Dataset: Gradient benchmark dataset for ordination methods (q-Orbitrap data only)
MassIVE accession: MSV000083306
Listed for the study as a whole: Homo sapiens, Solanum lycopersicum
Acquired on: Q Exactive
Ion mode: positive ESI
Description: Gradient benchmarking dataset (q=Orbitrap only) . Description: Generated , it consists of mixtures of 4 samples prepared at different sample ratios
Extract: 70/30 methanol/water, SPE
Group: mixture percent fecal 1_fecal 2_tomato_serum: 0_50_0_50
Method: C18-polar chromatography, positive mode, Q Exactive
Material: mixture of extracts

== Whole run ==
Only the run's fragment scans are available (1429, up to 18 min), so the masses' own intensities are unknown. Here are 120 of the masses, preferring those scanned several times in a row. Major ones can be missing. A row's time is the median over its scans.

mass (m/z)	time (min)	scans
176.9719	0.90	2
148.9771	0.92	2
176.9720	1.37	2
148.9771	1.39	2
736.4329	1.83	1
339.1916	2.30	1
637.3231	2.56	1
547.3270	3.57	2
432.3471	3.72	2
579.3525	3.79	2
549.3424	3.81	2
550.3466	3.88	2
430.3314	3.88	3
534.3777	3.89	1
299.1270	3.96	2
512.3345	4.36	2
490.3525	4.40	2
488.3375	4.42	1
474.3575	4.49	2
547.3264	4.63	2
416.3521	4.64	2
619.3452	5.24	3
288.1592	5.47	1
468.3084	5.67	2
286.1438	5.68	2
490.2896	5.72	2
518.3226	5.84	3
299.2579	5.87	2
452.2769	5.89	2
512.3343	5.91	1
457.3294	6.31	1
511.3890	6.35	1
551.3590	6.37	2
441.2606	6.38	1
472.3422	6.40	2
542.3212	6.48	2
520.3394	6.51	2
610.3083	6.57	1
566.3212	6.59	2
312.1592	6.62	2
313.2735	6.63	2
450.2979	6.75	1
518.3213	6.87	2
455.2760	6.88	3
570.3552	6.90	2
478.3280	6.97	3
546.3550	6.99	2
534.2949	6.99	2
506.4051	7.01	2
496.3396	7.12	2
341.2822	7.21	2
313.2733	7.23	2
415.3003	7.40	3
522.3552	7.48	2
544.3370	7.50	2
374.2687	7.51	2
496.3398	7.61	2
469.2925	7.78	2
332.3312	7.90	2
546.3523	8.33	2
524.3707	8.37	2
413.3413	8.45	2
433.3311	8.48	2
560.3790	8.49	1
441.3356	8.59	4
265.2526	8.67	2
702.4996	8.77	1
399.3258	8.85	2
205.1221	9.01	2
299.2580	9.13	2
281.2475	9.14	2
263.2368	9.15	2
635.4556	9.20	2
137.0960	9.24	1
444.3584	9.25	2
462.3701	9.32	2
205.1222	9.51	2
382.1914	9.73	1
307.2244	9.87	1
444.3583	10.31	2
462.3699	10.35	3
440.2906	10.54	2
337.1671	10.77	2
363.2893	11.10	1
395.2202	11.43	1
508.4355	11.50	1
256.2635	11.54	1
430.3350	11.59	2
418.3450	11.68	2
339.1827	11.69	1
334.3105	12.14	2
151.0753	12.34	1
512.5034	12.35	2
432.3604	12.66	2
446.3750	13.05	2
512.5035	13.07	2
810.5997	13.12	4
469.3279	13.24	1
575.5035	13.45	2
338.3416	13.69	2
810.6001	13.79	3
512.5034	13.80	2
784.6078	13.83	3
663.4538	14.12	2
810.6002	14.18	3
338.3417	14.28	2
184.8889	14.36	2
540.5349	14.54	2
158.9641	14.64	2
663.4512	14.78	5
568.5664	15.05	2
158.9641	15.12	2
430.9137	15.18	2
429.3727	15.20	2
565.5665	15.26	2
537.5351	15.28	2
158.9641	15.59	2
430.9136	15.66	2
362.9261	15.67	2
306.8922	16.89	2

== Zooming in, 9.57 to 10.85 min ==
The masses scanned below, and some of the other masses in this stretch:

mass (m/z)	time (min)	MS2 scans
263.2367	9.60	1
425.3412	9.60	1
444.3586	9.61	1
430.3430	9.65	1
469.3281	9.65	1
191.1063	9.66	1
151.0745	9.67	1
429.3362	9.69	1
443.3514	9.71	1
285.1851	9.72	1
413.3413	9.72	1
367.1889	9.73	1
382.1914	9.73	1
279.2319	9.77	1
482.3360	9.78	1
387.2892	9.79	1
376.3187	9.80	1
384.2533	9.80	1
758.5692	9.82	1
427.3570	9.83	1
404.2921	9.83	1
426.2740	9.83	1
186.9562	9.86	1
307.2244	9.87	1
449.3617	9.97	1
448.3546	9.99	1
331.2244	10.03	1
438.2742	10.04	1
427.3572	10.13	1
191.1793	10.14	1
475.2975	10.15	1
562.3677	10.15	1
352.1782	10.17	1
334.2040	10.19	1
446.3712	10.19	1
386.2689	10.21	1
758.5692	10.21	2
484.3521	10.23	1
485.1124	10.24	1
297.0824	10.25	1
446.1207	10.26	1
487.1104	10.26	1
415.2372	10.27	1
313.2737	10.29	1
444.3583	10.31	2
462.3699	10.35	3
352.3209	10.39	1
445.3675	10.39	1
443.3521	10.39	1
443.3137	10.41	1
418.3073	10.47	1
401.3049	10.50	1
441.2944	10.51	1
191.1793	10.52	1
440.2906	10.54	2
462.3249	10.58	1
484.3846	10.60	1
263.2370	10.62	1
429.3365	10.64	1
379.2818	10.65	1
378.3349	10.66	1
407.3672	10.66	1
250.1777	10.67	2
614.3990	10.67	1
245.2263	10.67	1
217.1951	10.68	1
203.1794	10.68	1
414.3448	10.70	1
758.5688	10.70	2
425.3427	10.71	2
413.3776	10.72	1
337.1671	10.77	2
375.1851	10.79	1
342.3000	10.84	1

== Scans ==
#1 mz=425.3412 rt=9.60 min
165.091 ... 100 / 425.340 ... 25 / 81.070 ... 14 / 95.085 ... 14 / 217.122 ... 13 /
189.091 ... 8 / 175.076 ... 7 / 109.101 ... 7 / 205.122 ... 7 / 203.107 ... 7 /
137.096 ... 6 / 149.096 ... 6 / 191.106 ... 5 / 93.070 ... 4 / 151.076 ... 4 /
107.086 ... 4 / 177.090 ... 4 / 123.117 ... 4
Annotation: C29H45O2+; most likely C29H44O2 as [M+H]+. No structure assigned. Class: Prenol lipids.
Peak formulas, by exact mass:
425.340 precursor
217.122 C14H17O2+
205.122 C13H17O2+
203.107 C13H15O2+
191.106 C12H15O2+
189.091 C12H13O2+
175.076 C11H11O2+
165.091 C10H13O2+
151.076 C9H11O2+
149.096 C10H13O+
137.096 C9H13O+
109.101 C8H13+
107.086 C8H11+
95.085 C7H11+
93.070 C7H9+
81.070 C6H9+
Chance of each structure for C29H44O2 [M+H]+:
0.54 alpha-Tocotrienol, CC(C)=CCCC(C)=CCCC(C)=CCCC1(C)CCc2c(C)c(O)c(C)c(C)c2O1
0.03 C=CC(=C(C)CCC=C(C)CCCC(C)C)C1(C)CCc2c(C)c(O)c(C)c(C)c2O1
0.43 none of these

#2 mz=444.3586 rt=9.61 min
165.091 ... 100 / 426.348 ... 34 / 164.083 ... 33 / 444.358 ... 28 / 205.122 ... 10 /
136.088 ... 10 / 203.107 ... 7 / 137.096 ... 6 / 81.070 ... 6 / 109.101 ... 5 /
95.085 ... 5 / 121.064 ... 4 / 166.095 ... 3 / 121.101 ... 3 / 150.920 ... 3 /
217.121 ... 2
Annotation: Ion C27H46N3O2+; neutral C27H45N3O2, RDBE 7; structure open.
Peak formulas, by exact mass:
444.358 precursor
426.348 C27H44N3O+ loss of H2O
205.122 C13H17O2+
203.107 C13H15O2+
165.091 C10H13O2+
164.083 C10H12O2+•
137.096 C9H13O+
109.101 C8H13+
95.085 C7H11+
81.070 C6H9+

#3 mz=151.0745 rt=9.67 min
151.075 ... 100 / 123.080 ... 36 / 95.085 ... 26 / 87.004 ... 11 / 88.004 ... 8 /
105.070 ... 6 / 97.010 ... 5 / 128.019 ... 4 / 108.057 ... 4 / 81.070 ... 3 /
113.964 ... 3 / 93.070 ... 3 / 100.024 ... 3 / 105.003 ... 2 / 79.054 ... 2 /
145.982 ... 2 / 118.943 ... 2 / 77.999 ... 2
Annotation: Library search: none. No confident formula. Precursor loses CO to 123.080, CH2O2 to 105.070. By mass alone: 123.080 C8H11O+, 105.070 C8H9+, 95.085 C7H11+, 93.070 C7H9+, 81.070 C6H9+, 79.054 C6H7+.

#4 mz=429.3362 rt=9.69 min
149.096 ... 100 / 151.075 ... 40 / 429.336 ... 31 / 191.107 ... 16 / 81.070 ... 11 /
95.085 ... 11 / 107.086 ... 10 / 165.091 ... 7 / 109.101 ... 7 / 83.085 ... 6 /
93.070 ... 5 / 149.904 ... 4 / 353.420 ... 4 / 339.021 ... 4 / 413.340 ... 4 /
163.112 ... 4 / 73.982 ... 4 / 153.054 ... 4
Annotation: Composition C28H45O3+; not identified further. Class: Prenol lipids.
Peak formulas, by exact mass:
429.336 precursor
191.107 C12H15O2+
165.091 C10H13O2+
151.075 C9H11O2+
149.096 C10H13O+
109.101 C8H13+
107.086 C8H11+
95.085 C7H11+
93.070 C7H9+
83.085 C6H11+
81.070 C6H9+

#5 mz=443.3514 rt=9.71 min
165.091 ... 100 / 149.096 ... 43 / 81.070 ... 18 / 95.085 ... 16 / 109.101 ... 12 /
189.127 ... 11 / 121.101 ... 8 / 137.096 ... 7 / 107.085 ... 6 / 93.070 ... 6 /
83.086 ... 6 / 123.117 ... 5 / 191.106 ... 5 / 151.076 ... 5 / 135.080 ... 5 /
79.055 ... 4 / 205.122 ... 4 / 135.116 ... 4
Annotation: Composition C29H47O3+; not identified further.
Peak formulas, by exact mass:
205.122 C13H17O2+
191.106 C12H15O2+
189.127 C13H17O+
165.091 C10H13O2+
151.076 C9H11O2+
149.096 C10H13O+
137.096 C9H13O+
135.080 C9H11O+
123.117 C9H15+
121.101 C9H13+
109.101 C8H13+
107.085 C8H11+
95.085 C7H11+
93.070 C7H9+
83.086 C6H11+
81.070 C6H9+
79.055 C6H7+

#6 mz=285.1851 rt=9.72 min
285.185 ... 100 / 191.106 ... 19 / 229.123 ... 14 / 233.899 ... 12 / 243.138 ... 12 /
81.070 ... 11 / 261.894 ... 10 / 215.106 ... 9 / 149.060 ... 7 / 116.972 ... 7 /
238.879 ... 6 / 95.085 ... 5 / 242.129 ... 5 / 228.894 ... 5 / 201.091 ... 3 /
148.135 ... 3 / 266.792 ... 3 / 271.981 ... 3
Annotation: Best ion formula, uncertain: C19H25O2+.
Peak formulas, by exact mass:
285.185 precursor
243.138 C16H19O2+ loss of C3H6
242.129 C16H18O2+•
229.123 C15H17O2+ loss of C4H8
215.106 C14H15O2+ loss of C5H10
201.091 C13H13O2+ loss of C6H12
191.106 C12H15O2+ loss of C7H10
149.060 C9H9O2+
95.085 C7H11+
81.070 C6H9+
Chance of each structure for C19H24O2 [M+H]+:
0.08 C=CC1(C)CCCC2(C)c3cc(O)c(C)cc3C(=O)CC12
0.05 CC1C2C(=O)c3ccc(O)cc3C1(C)CCC2CC1CC1
0.87 none of these

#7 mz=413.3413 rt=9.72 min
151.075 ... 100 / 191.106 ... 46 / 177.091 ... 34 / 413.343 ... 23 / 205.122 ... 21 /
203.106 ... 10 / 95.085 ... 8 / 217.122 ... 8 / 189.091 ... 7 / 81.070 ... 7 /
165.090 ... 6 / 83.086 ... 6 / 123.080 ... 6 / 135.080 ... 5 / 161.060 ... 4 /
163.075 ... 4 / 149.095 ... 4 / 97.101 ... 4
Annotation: Composition C28H45O2+; not identified further. Class: Prenol lipids.
Peak formulas, by exact mass:
413.343 precursor
217.122 C14H17O2+
205.122 C13H17O2+
203.106 C13H15O2+
191.106 C12H15O2+
189.091 C12H13O2+
177.091 C11H13O2+
165.090 C10H13O2+
163.075 C10H11O2+
161.060 C10H9O2+
151.075 C9H11O2+
135.080 C9H11O+
123.080 C8H11O+
95.085 C7H11+
83.086 C6H11+
81.070 C6H9+

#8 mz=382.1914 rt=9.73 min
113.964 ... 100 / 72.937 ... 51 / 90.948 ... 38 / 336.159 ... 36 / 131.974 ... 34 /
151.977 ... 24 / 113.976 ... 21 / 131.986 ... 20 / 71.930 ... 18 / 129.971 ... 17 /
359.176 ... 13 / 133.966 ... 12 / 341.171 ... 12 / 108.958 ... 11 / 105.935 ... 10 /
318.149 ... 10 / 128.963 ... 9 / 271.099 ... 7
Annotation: Probably not a sample metabolite as such: iron adduct ion, FeC18H34N2O3+.

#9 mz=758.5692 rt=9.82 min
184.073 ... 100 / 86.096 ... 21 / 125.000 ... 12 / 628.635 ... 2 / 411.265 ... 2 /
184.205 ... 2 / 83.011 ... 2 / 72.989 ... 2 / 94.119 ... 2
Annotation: Fragments are those of a phosphatidylcholine. Mass fits PC 34:2, C42H80NO8P, as [M+H]+.
Peak formulas, by exact mass:
184.073 C5H15NO4P+
125.000 C2H6O4P+
86.096 C5H12N+

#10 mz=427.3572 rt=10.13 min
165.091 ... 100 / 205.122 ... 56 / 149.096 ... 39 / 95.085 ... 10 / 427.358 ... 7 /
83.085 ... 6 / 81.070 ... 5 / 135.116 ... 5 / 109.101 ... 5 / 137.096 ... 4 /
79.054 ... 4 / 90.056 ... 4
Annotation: Composition C29H47O2+; not identified further. Class: Prenol lipids.
Peak formulas, by exact mass:
427.358 precursor
205.122 C13H17O2+
165.091 C10H13O2+
149.096 C10H13O+
137.096 C9H13O+
135.116 C10H15+
109.101 C8H13+
95.085 C7H11+
83.085 C6H11+
81.070 C6H9+
79.054 C6H7+

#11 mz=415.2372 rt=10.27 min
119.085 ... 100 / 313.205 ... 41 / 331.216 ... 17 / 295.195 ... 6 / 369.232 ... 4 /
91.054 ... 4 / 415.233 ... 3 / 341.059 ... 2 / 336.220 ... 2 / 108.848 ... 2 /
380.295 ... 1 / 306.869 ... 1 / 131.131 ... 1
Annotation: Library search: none. Formula candidates: C19H35N4O4S+ 0.64. The first would be C19H34N4O4S as [M+H]+. Assuming C19H35N4O4S+: assigned product ions: 331.216 C15H31N4O2S+, 313.205 C15H29N4OS+, 295.195 C15H27N4S+, 119.085 C9H11+.

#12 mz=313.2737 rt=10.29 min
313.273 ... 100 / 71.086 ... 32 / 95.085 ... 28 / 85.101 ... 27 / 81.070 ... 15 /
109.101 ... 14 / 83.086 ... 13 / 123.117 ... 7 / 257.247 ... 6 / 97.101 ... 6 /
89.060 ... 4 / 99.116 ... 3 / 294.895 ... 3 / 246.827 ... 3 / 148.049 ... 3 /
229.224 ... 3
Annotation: Likely the lipid MG 16:0 (C19H38O4, [M+H-H2O]+).
Peak formulas, by exact mass:
313.273 precursor
257.247 C16H33O2+ loss of C3H4O
123.117 C9H15+
109.101 C8H13+
99.116 C7H15+
97.101 C7H13+
95.085 C7H11+
85.101 C6H13+
83.086 C6H11+
81.070 C6H9+
71.086 C5H11+

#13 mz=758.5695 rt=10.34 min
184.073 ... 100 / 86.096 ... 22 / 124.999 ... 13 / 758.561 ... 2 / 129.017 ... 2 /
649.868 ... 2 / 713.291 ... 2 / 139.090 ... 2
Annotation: Level 3: PC 34:2 | C42H80NO8P | [M+H]+. Only the total of carbons and double bonds is known.
Peak formulas, by exact mass:
758.561 precursor
184.073 C5H15NO4P+
124.999 C2H6O4P+
86.096 C5H12N+

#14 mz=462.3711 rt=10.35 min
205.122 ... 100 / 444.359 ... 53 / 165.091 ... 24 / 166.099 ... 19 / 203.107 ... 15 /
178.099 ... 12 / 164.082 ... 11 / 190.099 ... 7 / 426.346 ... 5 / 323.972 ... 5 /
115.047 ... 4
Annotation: The ion is best explained as C25H53NO4P+.
Peak formulas, by exact mass:
444.359 C25H51NO3P+ loss of H2O

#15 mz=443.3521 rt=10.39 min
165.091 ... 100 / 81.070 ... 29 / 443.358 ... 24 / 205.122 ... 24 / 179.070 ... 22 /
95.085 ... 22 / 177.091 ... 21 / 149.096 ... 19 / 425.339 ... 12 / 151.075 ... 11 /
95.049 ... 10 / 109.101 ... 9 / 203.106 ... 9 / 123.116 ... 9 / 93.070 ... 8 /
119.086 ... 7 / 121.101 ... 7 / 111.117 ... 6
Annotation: Composition C29H47O3+; not identified further.
Peak formulas, by exact mass:
205.122 C13H17O2+
203.106 C13H15O2+
179.070 C10H11O3+
177.091 C11H13O2+
165.091 C10H13O2+
151.075 C9H11O2+
149.096 C10H13O+
123.116 C9H15+
121.101 C9H13+
119.086 C9H11+
111.117 C8H15+
109.101 C8H13+
95.085 C7H11+
95.049 C6H7O+
93.070 C7H9+
81.070 C6H9+

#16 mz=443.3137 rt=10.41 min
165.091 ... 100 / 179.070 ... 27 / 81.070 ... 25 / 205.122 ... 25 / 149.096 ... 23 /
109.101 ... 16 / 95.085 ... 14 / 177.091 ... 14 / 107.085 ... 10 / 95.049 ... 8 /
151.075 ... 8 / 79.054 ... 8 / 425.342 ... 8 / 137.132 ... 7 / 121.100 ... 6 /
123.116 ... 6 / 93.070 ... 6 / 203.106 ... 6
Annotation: Best ion formula, uncertain: C26H44NaO4+. This scan alone may not settle the call.
Peak formulas, by exact mass:
205.122 C13H17O2+
203.106 C13H15O2+
179.070 C10H11O3+
177.091 C11H13O2+
165.091 C10H13O2+
151.075 C9H11O2+
149.096 C10H13O+
137.132 C10H17+
123.116 C9H15+
121.100 C9H13+
109.101 C8H13+
107.085 C8H11+
95.085 C7H11+
95.049 C6H7O+
93.070 C7H9+
81.070 C6H9+
79.054 C6H7+
Chance of each structure for C26H44O4 [M+Na]+:
0.07 Obeticholic acid, CCC1C(O)C2C3CCC(C(C)CCC(=O)O)C3(C)CCC2C2(C)CCC(O)CC12
0.03 CC(CCC(=O)O)C1CCC2C3CCC4CC(OCCO)CCC4(C)C3CCC12C
0.90 none of these

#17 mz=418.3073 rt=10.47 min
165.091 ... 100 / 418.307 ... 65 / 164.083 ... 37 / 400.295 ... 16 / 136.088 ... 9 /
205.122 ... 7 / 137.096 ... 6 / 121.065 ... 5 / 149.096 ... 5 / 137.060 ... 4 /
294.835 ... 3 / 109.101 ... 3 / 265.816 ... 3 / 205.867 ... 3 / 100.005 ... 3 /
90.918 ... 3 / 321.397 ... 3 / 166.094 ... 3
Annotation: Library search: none. Formula candidates: C24H40N3O3+ 0.57. The first would be C24H39N3O3 as [M+H]+. Assuming C24H40N3O3+: assigned product ions: 400.295 C24H38N3O2+, 205.122 C13H17O2+, 165.091 C10H13O2+, 149.096 C10H13O+, 137.096 C9H13O+, 121.065 C8H9O+.

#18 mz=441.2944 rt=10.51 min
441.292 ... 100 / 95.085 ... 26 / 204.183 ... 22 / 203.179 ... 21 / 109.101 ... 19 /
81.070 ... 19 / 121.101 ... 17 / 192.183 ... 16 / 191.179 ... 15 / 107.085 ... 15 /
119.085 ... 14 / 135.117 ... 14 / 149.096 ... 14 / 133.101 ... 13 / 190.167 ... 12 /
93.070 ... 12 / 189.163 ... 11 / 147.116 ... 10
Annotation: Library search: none. Formula candidates: C23H41N2O6+ 0.09. By mass alone: 149.096 C10H13O+, 147.116 C11H15+, 135.117 C10H15+, 133.101 C10H13+, 121.101 C9H13+, 119.085 C9H11+, 109.101 C8H13+, 107.085 C8H11+, 95.085 C7H11+, 93.070 C7H9+, 81.070 C6H9+.

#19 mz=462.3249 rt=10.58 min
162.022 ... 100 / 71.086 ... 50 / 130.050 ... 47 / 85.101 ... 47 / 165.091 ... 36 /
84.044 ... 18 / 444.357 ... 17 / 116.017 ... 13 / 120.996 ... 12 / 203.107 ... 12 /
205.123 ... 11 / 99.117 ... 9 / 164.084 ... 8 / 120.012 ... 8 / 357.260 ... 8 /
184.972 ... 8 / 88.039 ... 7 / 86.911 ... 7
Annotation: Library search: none. Formula candidates: C24H48NO5S+ 0.85. Assuming C24H48NO5S+: assigned product ions: 205.123 C13H17O2+, 203.107 C13H15O2+, 165.091 C10H13O2+, 162.022 C5H8NO3S+, 130.050 C5H8NO3+, 120.996 C3H5O3S+, 120.012 C3H6NO2S+, 116.017 C4H6NOS+, 99.117 C7H15+, 88.039 C3H6NO2+, 85.101 C6H13+, 84.044 C4H6NO+, 71.086 C5H11+.

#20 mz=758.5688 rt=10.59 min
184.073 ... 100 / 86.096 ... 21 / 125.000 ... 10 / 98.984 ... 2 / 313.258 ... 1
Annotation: [M+H]+ of PC 34:2, C42H80NO8P (rule-based lipid annotation).
Peak formulas, by exact mass:
184.073 C5H15NO4P+
125.000 C2H6O4P+
86.096 C5H12N+

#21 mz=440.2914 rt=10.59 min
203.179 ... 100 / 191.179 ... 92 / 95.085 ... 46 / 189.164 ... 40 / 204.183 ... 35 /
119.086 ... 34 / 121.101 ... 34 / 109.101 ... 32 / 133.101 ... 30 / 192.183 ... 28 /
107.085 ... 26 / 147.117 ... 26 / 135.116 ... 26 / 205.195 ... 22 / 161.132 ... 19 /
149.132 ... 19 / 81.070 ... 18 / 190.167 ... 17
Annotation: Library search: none. Formula candidates: C24H43NO4P+ 0.14; C26H38N3O3+ 0.08. By mass alone: 161.132 C12H17+, 149.132 C11H17+, 147.117 C11H15+, 135.116 C10H15+, 133.101 C10H13+, 121.101 C9H13+, 119.086 C9H11+, 109.101 C8H13+, 107.085 C8H11+, 95.085 C7H11+, 81.070 C6H9+.

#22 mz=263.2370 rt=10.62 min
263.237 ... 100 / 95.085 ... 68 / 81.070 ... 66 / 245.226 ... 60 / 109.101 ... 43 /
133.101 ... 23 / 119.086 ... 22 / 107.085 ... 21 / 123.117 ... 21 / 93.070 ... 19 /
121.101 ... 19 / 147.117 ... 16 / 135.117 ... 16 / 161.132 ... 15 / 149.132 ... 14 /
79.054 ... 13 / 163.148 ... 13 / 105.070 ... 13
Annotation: A weak lead: FA 18:2, C18H32O2, [M+H-H2O]+.
Peak formulas, by exact mass:
263.237 precursor
245.226 C18H29+ loss of H2O
163.148 C12H19+
161.132 C12H17+
149.132 C11H17+
147.117 C11H15+
135.117 C10H15+
133.101 C10H13+
123.117 C9H15+
121.101 C9H13+
119.086 C9H11+
109.101 C8H13+
107.085 C8H11+
105.070 C8H9+
95.085 C7H11+
93.070 C7H9+
81.070 C6H9+
79.054 C6H7+

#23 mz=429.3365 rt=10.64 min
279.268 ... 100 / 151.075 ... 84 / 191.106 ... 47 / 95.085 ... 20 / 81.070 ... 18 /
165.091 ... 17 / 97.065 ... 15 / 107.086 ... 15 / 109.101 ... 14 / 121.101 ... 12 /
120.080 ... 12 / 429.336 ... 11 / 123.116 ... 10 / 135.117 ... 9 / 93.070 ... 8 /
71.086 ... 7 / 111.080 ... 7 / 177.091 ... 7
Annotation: Level 4: C28H45O3+.
Peak formulas, by exact mass:
429.336 precursor
279.268 C19H35O+
191.106 C12H15O2+
177.091 C11H13O2+
165.091 C10H13O2+
151.075 C9H11O2+
135.117 C10H15+
123.116 C9H15+
121.101 C9H13+
111.080 C7H11O+
109.101 C8H13+
107.086 C8H11+
97.065 C6H9O+
95.085 C7H11+
93.070 C7H9+
81.070 C6H9+
71.086 C5H11+

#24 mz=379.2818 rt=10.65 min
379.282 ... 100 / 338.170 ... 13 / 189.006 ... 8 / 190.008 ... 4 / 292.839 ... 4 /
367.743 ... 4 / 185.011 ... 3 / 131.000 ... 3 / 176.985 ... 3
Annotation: Composition C21H40NaO4+; not identified further. Another ion of the same compound would help confirm this.

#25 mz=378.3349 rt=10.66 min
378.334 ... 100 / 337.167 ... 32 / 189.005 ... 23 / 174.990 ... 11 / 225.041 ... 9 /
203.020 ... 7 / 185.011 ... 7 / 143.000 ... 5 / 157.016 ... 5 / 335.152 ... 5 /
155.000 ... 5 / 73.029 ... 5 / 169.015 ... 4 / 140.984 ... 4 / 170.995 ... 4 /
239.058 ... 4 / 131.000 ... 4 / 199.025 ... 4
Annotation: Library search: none. No confident formula. By mass alone: 73.029 C3H5O2+.

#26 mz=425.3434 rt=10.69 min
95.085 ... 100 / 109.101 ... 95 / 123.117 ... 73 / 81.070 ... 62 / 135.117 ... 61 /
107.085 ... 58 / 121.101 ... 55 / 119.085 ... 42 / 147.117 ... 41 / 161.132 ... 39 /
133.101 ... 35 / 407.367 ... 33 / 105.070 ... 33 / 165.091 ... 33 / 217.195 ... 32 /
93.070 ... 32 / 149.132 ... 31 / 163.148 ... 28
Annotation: Composition C29H45O2+; not identified further.
Peak formulas, by exact mass:
217.195 C16H25+
165.091 C10H13O2+
163.148 C12H19+
161.132 C12H17+
149.132 C11H17+
147.117 C11H15+
135.117 C10H15+
133.101 C10H13+
123.117 C9H15+
121.101 C9H13+
119.085 C9H11+
109.101 C8H13+
107.085 C8H11+
105.070 C8H9+
95.085 C7H11+
93.070 C7H9+
81.070 C6H9+

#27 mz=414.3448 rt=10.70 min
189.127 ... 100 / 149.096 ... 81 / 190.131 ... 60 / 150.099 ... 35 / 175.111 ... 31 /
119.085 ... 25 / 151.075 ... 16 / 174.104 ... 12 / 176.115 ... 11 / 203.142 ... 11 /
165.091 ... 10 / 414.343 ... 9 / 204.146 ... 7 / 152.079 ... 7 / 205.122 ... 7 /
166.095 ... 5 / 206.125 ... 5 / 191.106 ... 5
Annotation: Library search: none. No confident formula. By mass alone: 151.075 C9H11O2+, 149.096 C10H13O+, 119.085 C9H11+.

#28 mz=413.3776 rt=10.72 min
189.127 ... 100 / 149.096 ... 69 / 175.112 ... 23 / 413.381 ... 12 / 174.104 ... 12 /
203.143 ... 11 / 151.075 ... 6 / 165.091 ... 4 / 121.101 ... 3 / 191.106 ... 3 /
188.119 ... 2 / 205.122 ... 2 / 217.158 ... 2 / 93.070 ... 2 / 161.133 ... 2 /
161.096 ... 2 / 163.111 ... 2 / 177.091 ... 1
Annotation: [M+H-H2O]+ of C29H50O2; probably alpha-Tocopherol, Cc1c(C)c2c(c(C)c1O)CCC(C)(CCCC(C)CCCC(C)CCCC(C)C)O2 or a near isomer. Class: Prenol lipids.
Peak formulas, by exact mass:
413.381 precursor
203.143 C14H19O+
189.127 C13H17O+
175.112 C12H15O+
174.104 C12H14O+•
149.096 C10H13O+
Chance of each structure:
0.31 alpha-Tocopherol, Cc1c(C)c2c(c(C)c1O)CCC(C)(CCCC(C)CCCC(C)CCCC(C)C)O2 as [M+H-H2O]+
0.04 2,5,7,8-tetramethyl-2-(4,8,12-trimethyltridecyl)chromene, Cc1cc(C)c2c(c1C)OC(C)(CCCC(C)CCCC(C)CCCC(C)C)C=C2 as [M+H]+ (in silico)
0.03 2-hexadecyl-2,5,7,8-tetramethyl-3,4-dihydrochromen-6-ol, CCCCCCCCCCCCCCCCC1(C)CCc2c(C)c(O)c(C)c(C)c2O1 as [M+H-H2O]+
0.03 Cc1cc(C)c2c(c1C)OC(C)(CCCC(C)CCCC(C)CCCC(C)C)C(O)C2 as [M+H-H2O]+
0.03 Cc1c(C)c2c(c(C)c1O)CC(C)(CCCC(C)CCCC(C)CCCC(C)C)OC2 as [M+H-H2O]+
0.56 none of these

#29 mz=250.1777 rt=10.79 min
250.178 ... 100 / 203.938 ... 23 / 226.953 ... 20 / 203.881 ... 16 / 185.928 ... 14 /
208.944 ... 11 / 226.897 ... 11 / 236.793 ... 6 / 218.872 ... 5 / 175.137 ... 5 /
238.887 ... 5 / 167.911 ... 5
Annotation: Reads as inorganic or metal-containing ion.

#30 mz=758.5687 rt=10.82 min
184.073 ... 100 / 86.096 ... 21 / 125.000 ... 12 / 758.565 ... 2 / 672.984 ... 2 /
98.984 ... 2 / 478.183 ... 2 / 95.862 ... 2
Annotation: [M+H]+ of PC 34:2, C42H80NO8P (rule-based lipid annotation). Only the total of carbons and double bonds is known.
Peak formulas, by exact mass:
758.565 precursor
184.073 C5H15NO4P+
125.000 C2H6O4P+
86.096 C5H12N+

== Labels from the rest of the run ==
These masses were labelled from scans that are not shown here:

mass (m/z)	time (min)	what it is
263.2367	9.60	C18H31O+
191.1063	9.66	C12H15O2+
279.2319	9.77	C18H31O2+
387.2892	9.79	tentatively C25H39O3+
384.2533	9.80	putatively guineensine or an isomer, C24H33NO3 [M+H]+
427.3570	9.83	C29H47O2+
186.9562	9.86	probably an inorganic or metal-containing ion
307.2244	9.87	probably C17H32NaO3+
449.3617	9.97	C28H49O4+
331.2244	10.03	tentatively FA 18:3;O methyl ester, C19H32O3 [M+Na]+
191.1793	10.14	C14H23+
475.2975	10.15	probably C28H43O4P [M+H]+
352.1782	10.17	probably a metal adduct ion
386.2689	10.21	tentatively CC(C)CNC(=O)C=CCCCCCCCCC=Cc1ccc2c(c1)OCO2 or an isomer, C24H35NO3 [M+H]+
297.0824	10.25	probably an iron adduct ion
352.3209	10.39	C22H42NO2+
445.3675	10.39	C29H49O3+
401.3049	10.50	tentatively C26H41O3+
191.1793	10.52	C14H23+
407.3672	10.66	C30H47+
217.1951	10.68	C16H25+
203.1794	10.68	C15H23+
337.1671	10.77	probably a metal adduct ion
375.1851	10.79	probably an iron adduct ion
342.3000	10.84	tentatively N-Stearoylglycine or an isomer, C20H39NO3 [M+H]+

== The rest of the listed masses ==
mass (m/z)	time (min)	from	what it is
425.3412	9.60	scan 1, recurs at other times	probably C29H44O2 [M+H]+ (perhaps background, or a peak's tail)
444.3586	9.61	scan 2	C27H46N3O2+
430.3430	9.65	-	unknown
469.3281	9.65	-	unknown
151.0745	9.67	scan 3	unknown
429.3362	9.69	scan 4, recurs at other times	C28H45O3+ (perhaps background, or a peak's tail)
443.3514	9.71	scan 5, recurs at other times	C29H47O3+ (perhaps background, or a peak's tail)
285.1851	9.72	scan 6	tentatively C19H25O2+
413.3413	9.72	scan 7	C28H45O2+
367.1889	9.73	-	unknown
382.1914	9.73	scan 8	probably an iron adduct ion
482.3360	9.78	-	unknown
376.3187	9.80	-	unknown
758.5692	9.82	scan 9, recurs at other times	PC 34:2, C42H80NO8P [M+H]+ (perhaps background, or a peak's tail)
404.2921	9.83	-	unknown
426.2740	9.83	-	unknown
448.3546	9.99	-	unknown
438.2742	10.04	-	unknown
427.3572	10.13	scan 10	C29H47O2+
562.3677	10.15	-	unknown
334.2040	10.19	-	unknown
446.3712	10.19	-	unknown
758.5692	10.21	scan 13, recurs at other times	PC 34:2, C42H80NO8P [M+H]+ (perhaps background, or a peak's tail)
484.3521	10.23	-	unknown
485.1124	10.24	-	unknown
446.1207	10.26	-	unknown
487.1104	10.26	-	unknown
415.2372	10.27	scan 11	unknown
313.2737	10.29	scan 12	likely MG 16:0, C19H38O4 [M+H-H2O]+
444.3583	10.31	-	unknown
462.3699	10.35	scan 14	C25H53NO4P+
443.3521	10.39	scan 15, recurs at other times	C29H47O3+ (perhaps background, or a peak's tail)
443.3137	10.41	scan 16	tentatively C26H44NaO4+
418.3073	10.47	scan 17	unknown
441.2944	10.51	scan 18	unknown
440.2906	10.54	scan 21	unknown
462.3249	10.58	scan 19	unknown
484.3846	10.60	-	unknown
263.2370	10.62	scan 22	tentatively FA 18:2, C18H32O2 [M+H-H2O]+
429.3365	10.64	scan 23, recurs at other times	C28H45O3+ (perhaps background, or a peak's tail)
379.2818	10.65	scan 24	probably C21H40NaO4+
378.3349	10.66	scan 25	unknown
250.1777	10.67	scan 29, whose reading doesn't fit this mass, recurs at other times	unknown (perhaps background, or a peak's tail)
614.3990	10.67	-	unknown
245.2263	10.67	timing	probably [M+H-2H2O]+ of the molecule that gives 263.2370 (tentatively FA 18:2)
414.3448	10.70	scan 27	unknown
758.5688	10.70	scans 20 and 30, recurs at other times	PC 34:2, C42H80NO8P [M+H]+ (perhaps background, or a peak's tail)
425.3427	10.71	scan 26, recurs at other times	C29H45O2+ (perhaps background, or a peak's tail)
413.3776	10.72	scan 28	likely alpha-Tocopherol or an isomer, C29H50O2 [M+H-H2O]+

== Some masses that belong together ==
- At 10.62 min, 2 masses probably come from one molecule, tentatively FA 18:2 (C18H32O2): 263.2370 [M+H-H2O]+ and 245.2263 [M+H-2H2O]+.